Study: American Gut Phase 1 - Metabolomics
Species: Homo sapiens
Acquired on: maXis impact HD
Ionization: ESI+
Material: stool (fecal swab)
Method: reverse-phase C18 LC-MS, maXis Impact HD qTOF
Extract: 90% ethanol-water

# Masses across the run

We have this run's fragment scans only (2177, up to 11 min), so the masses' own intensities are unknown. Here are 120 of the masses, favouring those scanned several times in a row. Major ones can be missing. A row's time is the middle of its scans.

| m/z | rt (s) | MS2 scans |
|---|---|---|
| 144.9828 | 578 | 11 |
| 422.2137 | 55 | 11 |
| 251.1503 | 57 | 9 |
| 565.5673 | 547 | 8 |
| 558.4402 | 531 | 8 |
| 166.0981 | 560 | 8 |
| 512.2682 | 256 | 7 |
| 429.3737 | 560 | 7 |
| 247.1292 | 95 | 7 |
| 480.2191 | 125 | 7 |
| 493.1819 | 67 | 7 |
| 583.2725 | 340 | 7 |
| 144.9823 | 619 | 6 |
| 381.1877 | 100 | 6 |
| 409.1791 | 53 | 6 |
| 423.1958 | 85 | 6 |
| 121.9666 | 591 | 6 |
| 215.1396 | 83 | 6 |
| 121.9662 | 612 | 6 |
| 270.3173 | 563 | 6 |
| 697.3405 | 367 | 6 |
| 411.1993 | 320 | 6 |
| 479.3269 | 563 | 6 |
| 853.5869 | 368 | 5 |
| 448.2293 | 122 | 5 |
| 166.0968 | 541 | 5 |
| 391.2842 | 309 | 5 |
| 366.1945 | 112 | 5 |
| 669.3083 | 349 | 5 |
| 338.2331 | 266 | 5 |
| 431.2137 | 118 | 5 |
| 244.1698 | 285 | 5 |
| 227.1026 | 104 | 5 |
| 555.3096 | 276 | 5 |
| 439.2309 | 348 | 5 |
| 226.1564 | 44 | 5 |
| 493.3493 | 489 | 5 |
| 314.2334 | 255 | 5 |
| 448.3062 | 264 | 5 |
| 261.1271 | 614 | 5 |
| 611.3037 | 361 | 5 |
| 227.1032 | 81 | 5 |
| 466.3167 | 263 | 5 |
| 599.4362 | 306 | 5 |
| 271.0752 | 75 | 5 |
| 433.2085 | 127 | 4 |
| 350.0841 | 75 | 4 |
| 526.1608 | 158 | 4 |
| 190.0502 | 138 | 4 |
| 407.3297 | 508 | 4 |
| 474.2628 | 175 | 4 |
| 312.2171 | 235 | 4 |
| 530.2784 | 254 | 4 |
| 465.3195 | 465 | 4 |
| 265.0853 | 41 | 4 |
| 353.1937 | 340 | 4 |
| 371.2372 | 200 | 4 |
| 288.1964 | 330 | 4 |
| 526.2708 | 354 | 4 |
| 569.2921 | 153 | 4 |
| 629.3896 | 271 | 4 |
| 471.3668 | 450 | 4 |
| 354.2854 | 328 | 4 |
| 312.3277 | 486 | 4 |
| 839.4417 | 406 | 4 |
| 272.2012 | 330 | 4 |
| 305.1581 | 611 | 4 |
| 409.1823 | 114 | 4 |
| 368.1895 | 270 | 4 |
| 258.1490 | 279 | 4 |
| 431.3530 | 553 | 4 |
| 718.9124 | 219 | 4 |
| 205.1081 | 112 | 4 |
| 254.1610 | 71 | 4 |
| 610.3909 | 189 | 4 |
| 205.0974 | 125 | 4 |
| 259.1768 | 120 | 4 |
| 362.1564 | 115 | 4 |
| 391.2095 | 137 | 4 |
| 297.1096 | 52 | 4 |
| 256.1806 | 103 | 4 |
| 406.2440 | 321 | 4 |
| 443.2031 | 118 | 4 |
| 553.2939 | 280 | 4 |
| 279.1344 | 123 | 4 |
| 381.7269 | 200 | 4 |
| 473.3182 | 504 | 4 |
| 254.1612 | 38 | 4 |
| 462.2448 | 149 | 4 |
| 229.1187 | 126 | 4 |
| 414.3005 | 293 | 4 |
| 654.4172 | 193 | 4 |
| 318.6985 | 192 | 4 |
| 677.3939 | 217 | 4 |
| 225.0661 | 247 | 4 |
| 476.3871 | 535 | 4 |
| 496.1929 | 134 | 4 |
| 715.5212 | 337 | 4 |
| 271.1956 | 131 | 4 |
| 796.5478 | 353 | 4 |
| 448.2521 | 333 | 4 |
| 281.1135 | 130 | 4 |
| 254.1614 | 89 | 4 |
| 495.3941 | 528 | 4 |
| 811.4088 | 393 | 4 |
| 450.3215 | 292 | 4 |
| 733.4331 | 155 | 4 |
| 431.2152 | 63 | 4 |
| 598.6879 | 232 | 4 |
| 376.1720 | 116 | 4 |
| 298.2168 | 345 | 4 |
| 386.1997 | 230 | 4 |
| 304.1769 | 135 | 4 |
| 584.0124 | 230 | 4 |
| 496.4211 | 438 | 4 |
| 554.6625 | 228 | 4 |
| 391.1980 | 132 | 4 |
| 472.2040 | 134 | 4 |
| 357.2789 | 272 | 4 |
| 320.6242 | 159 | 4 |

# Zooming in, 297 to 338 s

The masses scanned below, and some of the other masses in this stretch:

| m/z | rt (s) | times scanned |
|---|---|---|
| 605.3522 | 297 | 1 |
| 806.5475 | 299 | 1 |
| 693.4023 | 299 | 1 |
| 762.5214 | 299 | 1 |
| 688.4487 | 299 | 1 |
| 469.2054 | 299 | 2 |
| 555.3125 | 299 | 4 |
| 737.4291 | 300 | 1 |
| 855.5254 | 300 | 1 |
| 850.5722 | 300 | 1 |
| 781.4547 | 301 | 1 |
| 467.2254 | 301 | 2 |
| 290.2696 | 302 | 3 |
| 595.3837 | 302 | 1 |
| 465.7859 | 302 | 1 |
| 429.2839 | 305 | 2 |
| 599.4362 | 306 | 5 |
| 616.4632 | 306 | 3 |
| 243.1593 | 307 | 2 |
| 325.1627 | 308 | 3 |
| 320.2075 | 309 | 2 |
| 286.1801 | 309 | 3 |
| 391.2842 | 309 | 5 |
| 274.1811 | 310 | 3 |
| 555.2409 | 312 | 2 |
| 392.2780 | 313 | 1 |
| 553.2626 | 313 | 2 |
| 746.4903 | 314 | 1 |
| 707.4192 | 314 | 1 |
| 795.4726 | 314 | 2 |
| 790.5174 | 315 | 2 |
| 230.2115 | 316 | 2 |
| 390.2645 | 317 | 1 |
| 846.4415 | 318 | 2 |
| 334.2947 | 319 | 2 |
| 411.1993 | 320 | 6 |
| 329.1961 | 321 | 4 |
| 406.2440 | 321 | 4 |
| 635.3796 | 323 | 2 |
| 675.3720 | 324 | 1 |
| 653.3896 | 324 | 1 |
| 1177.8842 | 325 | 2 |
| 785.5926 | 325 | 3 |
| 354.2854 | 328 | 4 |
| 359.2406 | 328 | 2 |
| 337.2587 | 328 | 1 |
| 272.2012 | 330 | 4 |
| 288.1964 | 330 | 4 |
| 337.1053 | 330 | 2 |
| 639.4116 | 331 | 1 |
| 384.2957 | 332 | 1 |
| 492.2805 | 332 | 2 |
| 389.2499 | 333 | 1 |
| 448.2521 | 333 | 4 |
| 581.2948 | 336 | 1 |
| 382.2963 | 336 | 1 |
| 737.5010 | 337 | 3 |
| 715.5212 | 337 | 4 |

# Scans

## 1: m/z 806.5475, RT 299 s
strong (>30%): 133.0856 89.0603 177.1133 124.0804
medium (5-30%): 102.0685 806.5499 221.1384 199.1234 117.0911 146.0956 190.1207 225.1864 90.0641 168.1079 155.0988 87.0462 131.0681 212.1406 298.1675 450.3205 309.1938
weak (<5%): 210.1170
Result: Fragments with one fitting formula: 117.0911 C6H13O2+, 89.0603 C4H9O2+. Commonly read as 89.0603 (polyethylene glycol unit), though other structures fit.

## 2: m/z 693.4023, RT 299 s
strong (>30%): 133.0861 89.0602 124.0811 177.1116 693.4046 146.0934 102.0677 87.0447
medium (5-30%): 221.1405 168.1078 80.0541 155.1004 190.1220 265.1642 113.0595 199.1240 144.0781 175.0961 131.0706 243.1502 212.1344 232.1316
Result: Fragments with one fitting formula: 131.0706 C6H11O3+, 113.0595 C6H9O2+, 89.0602 C4H9O2+, 87.0447 C4H7O2+. Commonly read as 89.0602 (polyethylene glycol unit), though other structures fit.

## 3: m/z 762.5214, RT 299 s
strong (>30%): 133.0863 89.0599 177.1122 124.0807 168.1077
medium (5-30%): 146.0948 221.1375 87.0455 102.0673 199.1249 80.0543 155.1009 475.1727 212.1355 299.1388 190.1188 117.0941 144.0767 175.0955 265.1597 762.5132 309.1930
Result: Fragments with one fitting formula: 144.0767 C5H10N3O2+, 89.0599 C4H9O2+. Commonly read as 89.0599 (polyethylene glycol unit), though other structures fit.

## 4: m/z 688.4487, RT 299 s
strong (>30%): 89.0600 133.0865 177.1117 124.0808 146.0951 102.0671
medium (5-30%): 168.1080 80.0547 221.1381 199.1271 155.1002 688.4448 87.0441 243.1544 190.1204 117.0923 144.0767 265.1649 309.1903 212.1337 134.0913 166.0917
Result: Tentative composition C32H66NO14+. Confidence 0.65.

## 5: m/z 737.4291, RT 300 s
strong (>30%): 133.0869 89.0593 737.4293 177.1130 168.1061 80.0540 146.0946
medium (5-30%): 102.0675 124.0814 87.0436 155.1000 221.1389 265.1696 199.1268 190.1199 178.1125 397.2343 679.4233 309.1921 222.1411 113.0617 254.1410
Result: No confident match or formula.

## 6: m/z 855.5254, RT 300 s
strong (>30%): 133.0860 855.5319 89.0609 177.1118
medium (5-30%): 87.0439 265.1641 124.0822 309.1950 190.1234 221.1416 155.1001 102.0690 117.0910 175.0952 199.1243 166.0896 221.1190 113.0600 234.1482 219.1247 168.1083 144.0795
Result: Fragments with one fitting formula: 117.0910 C6H13O2+, 113.0600 C6H9O2+, 87.0439 C4H7O2+.

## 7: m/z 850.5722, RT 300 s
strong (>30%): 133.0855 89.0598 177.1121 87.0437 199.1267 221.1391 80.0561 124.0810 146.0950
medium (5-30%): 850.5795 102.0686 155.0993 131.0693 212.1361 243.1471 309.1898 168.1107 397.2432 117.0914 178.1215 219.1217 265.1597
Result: Fragments with one fitting formula: 117.0914 C6H13O2+, 89.0598 C4H9O2+. Commonly read as 89.0598 (polyethylene glycol unit), though other structures fit.

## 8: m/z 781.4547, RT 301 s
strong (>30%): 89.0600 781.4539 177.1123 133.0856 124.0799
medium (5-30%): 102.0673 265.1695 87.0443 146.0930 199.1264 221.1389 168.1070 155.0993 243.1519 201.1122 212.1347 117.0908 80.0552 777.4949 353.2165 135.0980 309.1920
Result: Fragments with one fitting formula: 146.0930 C5H12N3O2+, 117.0908 C6H13O2+, 89.0600 C4H9O2+, 87.0443 C4H7O2+. Commonly read as 89.0600 (polyethylene glycol unit), though other structures fit.

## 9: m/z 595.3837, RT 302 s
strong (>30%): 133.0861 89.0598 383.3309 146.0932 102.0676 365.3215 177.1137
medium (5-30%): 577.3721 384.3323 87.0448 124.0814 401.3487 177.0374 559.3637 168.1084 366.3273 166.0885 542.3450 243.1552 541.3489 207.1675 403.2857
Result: Peaks explained: 383.3309 C27H43O+, 365.3215 C27H41+. The ion is C33H55O9+. Confidence 0.91. Class: Steroids and steroid derivatives.

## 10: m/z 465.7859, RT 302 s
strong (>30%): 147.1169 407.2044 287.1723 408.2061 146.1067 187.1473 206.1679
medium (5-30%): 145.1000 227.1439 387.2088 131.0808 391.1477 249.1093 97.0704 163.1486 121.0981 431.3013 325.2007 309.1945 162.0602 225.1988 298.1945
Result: Fragments with one fitting formula: 163.1486 C12H19+, 147.1169 C11H15+.

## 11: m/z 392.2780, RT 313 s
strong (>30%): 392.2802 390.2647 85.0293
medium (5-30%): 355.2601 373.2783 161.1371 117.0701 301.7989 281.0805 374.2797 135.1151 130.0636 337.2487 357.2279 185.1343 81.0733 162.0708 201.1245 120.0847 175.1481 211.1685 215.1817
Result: Fragments with one fitting formula: 117.0701 C9H9+.

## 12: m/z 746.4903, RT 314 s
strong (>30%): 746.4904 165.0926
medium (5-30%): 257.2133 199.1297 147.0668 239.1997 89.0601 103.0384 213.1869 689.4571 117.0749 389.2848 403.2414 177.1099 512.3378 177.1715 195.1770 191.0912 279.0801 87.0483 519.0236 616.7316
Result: Fragments with one fitting formula: 147.0668 C7H7N4+, 89.0601 C4H9O2+. Commonly read as 89.0601 (polyethylene glycol unit), though other structures fit.

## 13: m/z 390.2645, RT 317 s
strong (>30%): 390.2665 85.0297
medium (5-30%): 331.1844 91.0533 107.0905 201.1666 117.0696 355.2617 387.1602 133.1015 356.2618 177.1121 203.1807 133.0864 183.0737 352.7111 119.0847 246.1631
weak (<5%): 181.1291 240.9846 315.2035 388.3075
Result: Assigned ions: 203.1807 C15H23+, 117.0696 C9H9+. The ion is C23H36NO4+.

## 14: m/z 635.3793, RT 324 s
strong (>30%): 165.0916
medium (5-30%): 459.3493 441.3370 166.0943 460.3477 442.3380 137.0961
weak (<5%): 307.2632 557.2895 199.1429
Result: Tentative composition C35H55O10+. Confidence 0.73.

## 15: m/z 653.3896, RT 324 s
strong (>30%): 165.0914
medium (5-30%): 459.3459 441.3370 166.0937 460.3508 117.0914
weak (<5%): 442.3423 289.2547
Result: Fragments: 441.3370 C29H45O3+, 165.0914 C10H13O2+, 117.0914 C6H13O2+. The ion is C35H57O11+. Confidence 0.97. Class: Prenol lipids.

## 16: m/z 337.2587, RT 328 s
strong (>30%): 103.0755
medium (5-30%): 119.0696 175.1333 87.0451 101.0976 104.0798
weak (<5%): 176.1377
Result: Tentative composition C17H37O6+. Another ion of the same compound would help confirm this. Confidence 0.84.

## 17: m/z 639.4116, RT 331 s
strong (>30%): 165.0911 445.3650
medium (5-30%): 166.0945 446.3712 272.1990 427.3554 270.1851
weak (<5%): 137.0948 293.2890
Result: Tentative composition C35H59O10+. Another ion of the same compound would help confirm this. Confidence 0.70.

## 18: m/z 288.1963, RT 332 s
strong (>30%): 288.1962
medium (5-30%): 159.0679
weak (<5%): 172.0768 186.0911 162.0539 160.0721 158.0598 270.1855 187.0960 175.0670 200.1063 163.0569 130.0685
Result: Assigned product ions: 186.0911 C12H12NO+, 172.0768 C11H10NO+, 158.0598 C10H8NO+. The ion is C18H26NO2+. Confidence 1.00. Class: Quinolines and derivatives.

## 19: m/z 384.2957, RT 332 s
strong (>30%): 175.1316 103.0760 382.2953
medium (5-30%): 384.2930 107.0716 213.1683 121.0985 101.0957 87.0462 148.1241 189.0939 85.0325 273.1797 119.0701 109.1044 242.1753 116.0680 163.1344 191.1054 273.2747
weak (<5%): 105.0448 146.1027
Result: The ion is C18H42NO7+. A better scan would help confirm this.

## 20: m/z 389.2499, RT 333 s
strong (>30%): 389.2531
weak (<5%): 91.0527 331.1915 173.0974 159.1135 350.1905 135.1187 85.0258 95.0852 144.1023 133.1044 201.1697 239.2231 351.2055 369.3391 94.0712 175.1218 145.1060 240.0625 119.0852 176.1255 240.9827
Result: Fragments with one fitting formula: 159.1135 C7H15N2O2+, 144.1023 C7H14NO2+, 119.0852 C9H11+, 95.0852 C7H11+.

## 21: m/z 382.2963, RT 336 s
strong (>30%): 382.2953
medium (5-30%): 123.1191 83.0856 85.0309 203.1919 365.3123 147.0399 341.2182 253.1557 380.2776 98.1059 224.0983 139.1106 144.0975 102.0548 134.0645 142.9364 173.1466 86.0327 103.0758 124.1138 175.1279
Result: Fragments with one fitting formula: 103.0758 C5H11O2+, 102.0548 C4H8NO2+, 83.0856 C6H11+.

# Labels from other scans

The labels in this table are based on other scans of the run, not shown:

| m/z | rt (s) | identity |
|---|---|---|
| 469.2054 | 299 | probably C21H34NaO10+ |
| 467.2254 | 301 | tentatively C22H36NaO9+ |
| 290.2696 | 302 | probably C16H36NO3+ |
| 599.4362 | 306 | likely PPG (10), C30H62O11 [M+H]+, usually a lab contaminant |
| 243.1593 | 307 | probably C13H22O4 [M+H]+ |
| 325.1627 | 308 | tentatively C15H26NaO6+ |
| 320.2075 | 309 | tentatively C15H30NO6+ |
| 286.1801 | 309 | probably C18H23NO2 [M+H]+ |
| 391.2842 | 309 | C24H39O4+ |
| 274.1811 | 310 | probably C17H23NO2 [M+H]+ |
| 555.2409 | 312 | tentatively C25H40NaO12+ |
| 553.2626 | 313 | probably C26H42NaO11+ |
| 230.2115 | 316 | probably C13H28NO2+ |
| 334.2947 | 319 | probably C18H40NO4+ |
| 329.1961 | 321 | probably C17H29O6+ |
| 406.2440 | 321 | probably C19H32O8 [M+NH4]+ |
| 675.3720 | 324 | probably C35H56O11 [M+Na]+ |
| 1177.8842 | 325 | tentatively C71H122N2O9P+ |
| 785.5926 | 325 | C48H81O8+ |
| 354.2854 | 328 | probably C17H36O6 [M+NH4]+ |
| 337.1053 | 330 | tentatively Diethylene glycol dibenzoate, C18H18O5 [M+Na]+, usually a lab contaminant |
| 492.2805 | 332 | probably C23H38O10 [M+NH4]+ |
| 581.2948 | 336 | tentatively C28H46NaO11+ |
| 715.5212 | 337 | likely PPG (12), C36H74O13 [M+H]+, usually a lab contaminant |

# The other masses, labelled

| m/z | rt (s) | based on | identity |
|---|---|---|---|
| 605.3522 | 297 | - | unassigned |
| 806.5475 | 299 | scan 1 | unassigned |
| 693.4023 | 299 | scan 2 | unassigned |
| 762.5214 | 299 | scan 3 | unassigned |
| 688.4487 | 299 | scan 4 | tentatively C32H66NO14+ |
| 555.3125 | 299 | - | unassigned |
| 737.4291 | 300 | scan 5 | unassigned |
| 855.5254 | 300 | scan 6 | unassigned |
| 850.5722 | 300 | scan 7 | unassigned |
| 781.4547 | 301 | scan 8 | unassigned |
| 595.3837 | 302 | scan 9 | C33H55O9+ |
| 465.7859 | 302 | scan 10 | unassigned |
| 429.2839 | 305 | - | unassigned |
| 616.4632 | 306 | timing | probably [M+NH4]+ of the molecule that gives 599.4362 (likely PPG (10)), usually a lab contaminant |
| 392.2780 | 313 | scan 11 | unassigned |
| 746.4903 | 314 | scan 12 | unassigned |
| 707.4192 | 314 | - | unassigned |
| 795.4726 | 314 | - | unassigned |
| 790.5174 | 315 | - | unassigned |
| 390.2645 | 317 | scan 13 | probably C23H36NO4+ |
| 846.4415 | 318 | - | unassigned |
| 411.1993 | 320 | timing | probably [M+Na]+ of the molecule that gives 406.2440 (C19H32O8) |
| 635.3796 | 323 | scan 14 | tentatively C35H55O10+ |
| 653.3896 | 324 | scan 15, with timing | probably [M+H]+ of the molecule that gives 675.3720 (C35H56O11) |
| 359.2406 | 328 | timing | probably [M+Na]+ of the molecule that gives 354.2854 (C17H36O6) |
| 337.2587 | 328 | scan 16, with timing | probably [M+H]+ of the molecule that gives 354.2854 (C17H36O6) |
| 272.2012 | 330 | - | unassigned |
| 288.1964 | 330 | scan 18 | C18H26NO2+ |
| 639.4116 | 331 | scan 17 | tentatively C35H59O10+ |
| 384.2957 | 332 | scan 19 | probably C18H42NO7+ |
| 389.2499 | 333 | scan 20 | unassigned |
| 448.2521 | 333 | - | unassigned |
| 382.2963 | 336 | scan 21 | unassigned |
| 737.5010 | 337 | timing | probably [M+Na]+ of the molecule that gives 715.5212 (likely PPG (12)), usually a lab contaminant |

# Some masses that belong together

- At 306 s, 2 masses probably come from one molecule, likely PPG (10) (C30H62O11), usually a lab contaminant: 599.4362 [M+H]+ and 616.4632 [M+NH4]+.
- At 321 s, 2 masses probably come from one molecule, C19H32O8: 406.2440 [M+NH4]+ and 411.1993 [M+Na]+.
- At 324 s, 2 masses probably come from one molecule, C35H56O11: 675.3720 [M+Na]+ and 653.3896 [M+H]+.
- At 328 s, 3 masses probably come from one molecule, C17H36O6: 354.2854 [M+NH4]+, 337.2587 [M+H]+ and 359.2406 [M+Na]+.
- At 337 s, 2 masses probably come from one molecule, likely PPG (12) (C36H74O13), usually a lab contaminant: 715.5212 [M+H]+ and 737.5010 [M+Na]+.